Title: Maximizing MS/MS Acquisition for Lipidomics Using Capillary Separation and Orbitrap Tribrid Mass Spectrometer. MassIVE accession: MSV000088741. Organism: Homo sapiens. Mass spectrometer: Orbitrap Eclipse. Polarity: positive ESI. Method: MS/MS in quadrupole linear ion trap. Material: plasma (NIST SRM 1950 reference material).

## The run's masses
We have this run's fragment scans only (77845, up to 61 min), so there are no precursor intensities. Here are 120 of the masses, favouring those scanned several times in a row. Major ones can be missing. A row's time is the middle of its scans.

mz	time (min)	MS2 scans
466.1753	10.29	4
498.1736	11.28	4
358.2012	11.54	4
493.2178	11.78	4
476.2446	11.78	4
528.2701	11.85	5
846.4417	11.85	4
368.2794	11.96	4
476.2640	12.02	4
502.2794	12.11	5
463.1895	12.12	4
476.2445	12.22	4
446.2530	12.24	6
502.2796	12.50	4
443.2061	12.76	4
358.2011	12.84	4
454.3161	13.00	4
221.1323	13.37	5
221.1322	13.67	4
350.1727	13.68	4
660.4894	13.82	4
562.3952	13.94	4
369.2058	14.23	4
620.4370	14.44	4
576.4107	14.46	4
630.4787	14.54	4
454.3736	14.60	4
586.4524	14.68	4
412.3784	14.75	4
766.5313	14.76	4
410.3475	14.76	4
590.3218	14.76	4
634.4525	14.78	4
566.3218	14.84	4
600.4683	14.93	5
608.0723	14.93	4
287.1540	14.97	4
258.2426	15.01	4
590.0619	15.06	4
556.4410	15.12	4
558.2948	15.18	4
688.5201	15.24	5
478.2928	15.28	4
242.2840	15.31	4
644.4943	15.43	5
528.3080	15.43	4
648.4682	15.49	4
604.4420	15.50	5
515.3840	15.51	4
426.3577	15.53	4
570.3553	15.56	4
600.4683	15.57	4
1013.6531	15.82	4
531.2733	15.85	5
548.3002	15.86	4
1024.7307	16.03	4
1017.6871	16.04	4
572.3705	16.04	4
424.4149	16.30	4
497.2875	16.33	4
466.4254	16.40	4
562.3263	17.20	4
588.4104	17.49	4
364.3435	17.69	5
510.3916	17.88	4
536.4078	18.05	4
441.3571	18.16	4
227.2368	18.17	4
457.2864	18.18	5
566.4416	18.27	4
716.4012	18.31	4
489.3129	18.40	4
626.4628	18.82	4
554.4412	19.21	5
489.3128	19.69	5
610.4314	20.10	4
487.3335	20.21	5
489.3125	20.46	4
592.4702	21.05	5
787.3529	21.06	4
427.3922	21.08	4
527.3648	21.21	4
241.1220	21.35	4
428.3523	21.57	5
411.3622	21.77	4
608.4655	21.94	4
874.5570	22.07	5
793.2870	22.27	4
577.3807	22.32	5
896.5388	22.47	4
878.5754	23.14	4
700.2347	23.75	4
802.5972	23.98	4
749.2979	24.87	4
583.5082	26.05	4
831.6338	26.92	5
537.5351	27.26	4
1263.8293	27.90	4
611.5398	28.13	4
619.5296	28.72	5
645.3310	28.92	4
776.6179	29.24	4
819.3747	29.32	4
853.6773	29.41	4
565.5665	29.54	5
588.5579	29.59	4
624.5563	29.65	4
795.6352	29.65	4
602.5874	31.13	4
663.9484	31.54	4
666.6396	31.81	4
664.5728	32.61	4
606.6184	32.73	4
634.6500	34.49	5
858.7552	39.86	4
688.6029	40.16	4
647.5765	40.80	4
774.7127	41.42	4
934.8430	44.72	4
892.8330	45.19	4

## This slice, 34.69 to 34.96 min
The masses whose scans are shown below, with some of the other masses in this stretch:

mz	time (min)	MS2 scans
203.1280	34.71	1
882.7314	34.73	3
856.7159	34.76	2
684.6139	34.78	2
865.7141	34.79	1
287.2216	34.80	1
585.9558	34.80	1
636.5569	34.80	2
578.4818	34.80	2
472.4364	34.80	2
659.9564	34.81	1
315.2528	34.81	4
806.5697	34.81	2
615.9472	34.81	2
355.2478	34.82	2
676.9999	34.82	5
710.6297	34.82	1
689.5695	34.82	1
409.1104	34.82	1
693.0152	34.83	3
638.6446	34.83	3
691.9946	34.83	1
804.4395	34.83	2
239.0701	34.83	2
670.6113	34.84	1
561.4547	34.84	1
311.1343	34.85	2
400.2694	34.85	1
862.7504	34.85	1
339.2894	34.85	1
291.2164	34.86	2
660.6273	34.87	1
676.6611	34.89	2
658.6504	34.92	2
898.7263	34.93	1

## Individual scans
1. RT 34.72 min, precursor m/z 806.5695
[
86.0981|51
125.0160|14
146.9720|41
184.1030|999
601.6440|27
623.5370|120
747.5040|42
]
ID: Ion formula probably C46H81NO8P+. Much of the strong signal is not assigned to this ion.

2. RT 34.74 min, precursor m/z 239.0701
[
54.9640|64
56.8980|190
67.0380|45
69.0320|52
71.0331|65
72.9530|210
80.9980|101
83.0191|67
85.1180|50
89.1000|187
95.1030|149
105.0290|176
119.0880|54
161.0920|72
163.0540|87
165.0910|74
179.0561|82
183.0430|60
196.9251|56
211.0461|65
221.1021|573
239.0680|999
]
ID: No formula scored well. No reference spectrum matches.

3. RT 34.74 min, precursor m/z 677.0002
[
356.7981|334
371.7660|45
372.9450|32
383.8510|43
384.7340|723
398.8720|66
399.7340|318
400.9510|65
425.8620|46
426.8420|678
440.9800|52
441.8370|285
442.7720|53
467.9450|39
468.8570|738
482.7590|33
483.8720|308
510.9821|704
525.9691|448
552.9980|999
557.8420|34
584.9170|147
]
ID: Reads as inorganic or metal-containing ion. Confidence 0.65.

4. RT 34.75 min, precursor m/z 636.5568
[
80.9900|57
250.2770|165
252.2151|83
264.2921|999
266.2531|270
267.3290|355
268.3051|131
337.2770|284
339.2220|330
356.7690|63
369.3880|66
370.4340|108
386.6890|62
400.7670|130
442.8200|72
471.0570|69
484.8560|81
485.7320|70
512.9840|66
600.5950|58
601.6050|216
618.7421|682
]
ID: Ion formula probably C39H74NO5+. Much of the strong signal is not assigned to this ion.

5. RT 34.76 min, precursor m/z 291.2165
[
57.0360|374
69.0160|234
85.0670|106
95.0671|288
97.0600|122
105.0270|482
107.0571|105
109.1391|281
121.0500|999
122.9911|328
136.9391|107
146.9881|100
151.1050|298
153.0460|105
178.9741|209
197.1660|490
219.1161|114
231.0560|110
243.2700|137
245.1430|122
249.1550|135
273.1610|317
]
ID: Ion formula probably C15H31O5+. Much of the strong signal is not assigned to this ion.

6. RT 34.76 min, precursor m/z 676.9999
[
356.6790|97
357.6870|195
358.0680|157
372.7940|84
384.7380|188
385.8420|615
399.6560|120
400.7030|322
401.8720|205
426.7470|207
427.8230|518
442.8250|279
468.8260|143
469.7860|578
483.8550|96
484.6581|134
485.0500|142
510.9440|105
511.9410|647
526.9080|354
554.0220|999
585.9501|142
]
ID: Reads as inorganic or metal-containing ion. Confidence 0.65.

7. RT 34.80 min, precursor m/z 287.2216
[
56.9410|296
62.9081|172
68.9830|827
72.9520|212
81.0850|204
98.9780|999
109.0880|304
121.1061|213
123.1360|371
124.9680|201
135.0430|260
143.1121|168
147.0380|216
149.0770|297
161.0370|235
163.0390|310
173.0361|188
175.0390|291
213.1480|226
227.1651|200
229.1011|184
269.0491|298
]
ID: Ion formula probably C16H31O4+. Much of the strong signal is not assigned to this ion.

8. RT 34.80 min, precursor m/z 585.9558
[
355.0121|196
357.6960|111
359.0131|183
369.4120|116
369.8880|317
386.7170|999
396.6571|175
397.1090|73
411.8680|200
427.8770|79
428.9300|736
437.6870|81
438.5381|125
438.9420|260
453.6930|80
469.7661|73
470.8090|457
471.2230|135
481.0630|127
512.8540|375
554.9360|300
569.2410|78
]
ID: Reads as inorganic or metal-containing ion. Confidence 0.65.

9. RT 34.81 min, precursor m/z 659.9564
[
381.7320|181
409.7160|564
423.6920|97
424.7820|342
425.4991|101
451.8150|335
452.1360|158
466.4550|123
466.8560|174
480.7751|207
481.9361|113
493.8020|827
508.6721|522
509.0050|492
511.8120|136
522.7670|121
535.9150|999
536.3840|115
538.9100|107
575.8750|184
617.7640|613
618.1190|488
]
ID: Reads as inorganic or metal-containing ion. Confidence 0.65.

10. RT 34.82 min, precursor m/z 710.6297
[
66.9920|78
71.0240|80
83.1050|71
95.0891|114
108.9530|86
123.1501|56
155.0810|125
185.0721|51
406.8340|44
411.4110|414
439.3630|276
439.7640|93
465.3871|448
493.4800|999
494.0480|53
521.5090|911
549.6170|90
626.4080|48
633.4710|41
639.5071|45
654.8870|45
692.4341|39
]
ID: Ion formula probably C43H84NO6+.

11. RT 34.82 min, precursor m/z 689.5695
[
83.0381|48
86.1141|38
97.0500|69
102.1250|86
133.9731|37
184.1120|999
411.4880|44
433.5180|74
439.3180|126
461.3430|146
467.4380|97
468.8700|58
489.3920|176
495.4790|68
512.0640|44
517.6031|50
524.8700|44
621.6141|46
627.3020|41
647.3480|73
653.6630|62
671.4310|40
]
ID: Ion formula probably C41H78NaO6+. This ion alone may not settle the call.

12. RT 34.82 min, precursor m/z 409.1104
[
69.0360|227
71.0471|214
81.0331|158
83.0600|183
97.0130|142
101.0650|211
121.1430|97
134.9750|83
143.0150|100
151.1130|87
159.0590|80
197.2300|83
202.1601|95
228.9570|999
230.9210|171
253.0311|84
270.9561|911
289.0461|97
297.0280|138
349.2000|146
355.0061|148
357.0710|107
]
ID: No formula scored well. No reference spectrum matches.

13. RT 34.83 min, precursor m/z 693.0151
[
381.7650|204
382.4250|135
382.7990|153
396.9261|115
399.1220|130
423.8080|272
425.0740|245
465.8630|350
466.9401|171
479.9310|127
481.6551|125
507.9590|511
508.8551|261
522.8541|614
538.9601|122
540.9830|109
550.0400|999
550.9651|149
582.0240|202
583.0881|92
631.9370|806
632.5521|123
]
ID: Reads as inorganic or metal-containing ion. Confidence 0.65.

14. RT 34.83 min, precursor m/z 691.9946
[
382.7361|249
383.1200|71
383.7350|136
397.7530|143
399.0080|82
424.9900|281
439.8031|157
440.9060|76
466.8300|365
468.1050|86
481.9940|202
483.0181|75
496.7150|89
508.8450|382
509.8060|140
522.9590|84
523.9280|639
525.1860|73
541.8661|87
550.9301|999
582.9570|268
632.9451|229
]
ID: Reads as inorganic or metal-containing ion. Confidence 0.65.

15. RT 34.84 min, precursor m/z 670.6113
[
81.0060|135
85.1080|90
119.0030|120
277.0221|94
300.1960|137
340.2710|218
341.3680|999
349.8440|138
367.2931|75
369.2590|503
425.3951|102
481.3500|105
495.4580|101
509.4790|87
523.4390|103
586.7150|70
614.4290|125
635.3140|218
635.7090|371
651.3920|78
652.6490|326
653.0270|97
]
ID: Ion formula probably C42H81NNaO3+. This ion alone may not settle the call.

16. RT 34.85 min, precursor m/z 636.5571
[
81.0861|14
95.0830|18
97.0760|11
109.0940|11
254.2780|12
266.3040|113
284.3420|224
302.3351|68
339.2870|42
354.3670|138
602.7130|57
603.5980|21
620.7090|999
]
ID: Ion formula probably C39H74NO5+. A better scan would help confirm this. Much of the strong signal is not assigned to this ion.

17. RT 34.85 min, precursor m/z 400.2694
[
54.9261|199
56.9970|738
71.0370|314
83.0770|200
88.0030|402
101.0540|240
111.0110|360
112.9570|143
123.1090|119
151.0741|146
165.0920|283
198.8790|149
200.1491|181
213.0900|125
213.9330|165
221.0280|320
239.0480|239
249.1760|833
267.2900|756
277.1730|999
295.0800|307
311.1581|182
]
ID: Ion formula probably C21H38NO6+. Much of the strong signal is not assigned to this ion.

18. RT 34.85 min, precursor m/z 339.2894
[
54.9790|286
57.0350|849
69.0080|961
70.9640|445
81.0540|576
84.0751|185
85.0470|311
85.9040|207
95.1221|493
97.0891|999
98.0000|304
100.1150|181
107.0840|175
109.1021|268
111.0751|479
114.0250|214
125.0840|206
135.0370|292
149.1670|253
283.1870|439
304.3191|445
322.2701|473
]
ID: Ion formula probably C21H39O3+. May be an in-source fragment. Much of the strong signal is not assigned to this ion.

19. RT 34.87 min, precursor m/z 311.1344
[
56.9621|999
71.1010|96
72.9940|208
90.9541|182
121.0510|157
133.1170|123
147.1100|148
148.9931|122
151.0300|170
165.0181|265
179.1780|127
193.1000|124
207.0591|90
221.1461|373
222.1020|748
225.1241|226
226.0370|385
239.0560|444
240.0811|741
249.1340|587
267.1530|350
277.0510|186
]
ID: Reads as siloxane background ion. A better scan would help confirm this. Confidence 0.93.

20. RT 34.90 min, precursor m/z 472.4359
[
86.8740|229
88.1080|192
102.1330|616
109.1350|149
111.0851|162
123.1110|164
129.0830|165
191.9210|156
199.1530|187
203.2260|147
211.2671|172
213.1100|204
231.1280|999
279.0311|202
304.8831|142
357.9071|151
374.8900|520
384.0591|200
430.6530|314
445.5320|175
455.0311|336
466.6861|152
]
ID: Ion formula probably C28H58NO4+. This ion alone may not settle the call. Much of the strong signal is not assigned to this ion.

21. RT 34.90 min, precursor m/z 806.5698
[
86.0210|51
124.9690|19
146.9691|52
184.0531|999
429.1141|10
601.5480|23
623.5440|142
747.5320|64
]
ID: Ion formula probably C46H81NO8P+. A better scan would help confirm this.

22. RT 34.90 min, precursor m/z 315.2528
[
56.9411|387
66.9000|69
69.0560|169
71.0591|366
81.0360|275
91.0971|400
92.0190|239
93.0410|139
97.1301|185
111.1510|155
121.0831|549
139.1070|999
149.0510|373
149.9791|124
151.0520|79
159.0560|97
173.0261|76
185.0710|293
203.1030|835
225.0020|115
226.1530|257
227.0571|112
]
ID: The ion is C18H35O4+. A better scan would help confirm this. Much of the strong signal is not assigned to this ion.

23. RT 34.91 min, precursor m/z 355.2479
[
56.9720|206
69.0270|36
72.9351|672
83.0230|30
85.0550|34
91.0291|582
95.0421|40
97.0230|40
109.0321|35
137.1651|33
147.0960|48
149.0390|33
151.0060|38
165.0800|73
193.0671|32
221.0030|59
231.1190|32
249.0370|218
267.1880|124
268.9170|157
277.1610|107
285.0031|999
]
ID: Reads as siloxane background ion. A better scan would help confirm this. Confidence 0.93.

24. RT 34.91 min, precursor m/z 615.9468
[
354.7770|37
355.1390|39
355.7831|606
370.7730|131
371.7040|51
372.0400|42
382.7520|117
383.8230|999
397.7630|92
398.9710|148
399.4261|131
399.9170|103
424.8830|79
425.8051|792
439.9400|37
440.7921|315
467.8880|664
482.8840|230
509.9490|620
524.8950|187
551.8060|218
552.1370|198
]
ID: Reads as inorganic or metal-containing ion. Confidence 0.65.

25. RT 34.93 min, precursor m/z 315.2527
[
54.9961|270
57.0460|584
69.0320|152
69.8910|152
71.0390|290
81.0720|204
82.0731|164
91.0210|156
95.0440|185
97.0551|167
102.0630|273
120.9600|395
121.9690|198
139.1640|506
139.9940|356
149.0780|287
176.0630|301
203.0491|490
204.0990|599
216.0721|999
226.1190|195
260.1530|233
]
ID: The ion is C18H35O4+. A better scan would help confirm this. Much of the strong signal is not assigned to this ion.

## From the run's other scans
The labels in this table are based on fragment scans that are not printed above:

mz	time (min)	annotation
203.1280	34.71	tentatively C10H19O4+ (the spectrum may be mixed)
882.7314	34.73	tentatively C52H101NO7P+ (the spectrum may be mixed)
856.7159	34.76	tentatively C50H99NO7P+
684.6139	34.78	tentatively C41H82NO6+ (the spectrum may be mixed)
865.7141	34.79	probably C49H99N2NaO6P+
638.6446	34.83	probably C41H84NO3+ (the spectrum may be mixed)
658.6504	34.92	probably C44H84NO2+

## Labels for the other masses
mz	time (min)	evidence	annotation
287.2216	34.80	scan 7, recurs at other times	tentatively C16H31O4+ (the spectrum may be mixed) (perhaps background, or a peak's tail)
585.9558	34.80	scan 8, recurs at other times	probably an inorganic or metal-containing ion (perhaps background, or a peak's tail)
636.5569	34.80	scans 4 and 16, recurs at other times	tentatively C39H74NO5+ (the spectrum may be mixed) (perhaps background, or a peak's tail)
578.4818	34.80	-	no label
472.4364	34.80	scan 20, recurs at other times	tentatively C28H58NO4+ (the spectrum may be mixed) (perhaps background, or a peak's tail)
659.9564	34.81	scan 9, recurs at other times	probably an inorganic or metal-containing ion (perhaps background, or a peak's tail)
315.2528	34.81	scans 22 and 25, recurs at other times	probably C18H35O4+ (the spectrum may be mixed) (perhaps background, or a peak's tail)
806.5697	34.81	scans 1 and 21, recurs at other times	tentatively C46H81NO8P+ (the spectrum may be mixed) (perhaps background, or a peak's tail)
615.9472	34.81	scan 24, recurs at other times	probably an inorganic or metal-containing ion (perhaps background, or a peak's tail)
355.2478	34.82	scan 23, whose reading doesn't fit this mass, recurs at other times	no label (perhaps background, or a peak's tail)
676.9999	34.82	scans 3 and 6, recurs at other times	probably an inorganic or metal-containing ion (perhaps background, or a peak's tail)
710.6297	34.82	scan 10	tentatively C43H84NO6+
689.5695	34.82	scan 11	tentatively C41H78NaO6+
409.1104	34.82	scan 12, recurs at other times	no label (perhaps background, or a peak's tail)
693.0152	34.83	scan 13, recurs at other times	probably an inorganic or metal-containing ion (perhaps background, or a peak's tail)
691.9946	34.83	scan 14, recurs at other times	probably an inorganic or metal-containing ion (perhaps background, or a peak's tail)
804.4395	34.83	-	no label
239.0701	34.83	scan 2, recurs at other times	no label (perhaps background, or a peak's tail)
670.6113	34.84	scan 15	tentatively C42H81NNaO3+
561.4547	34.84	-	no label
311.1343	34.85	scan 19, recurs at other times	probably a siloxane background ion (perhaps background, or a peak's tail)
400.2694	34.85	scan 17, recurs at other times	tentatively C21H38NO6+ (the spectrum may be mixed) (perhaps background, or a peak's tail)
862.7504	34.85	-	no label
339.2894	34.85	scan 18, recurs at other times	tentatively C21H39O3+ (the spectrum may be mixed) (perhaps background, or a peak's tail)
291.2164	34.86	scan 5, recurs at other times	tentatively C15H31O5+ (the spectrum may be mixed) (perhaps background, or a peak's tail)
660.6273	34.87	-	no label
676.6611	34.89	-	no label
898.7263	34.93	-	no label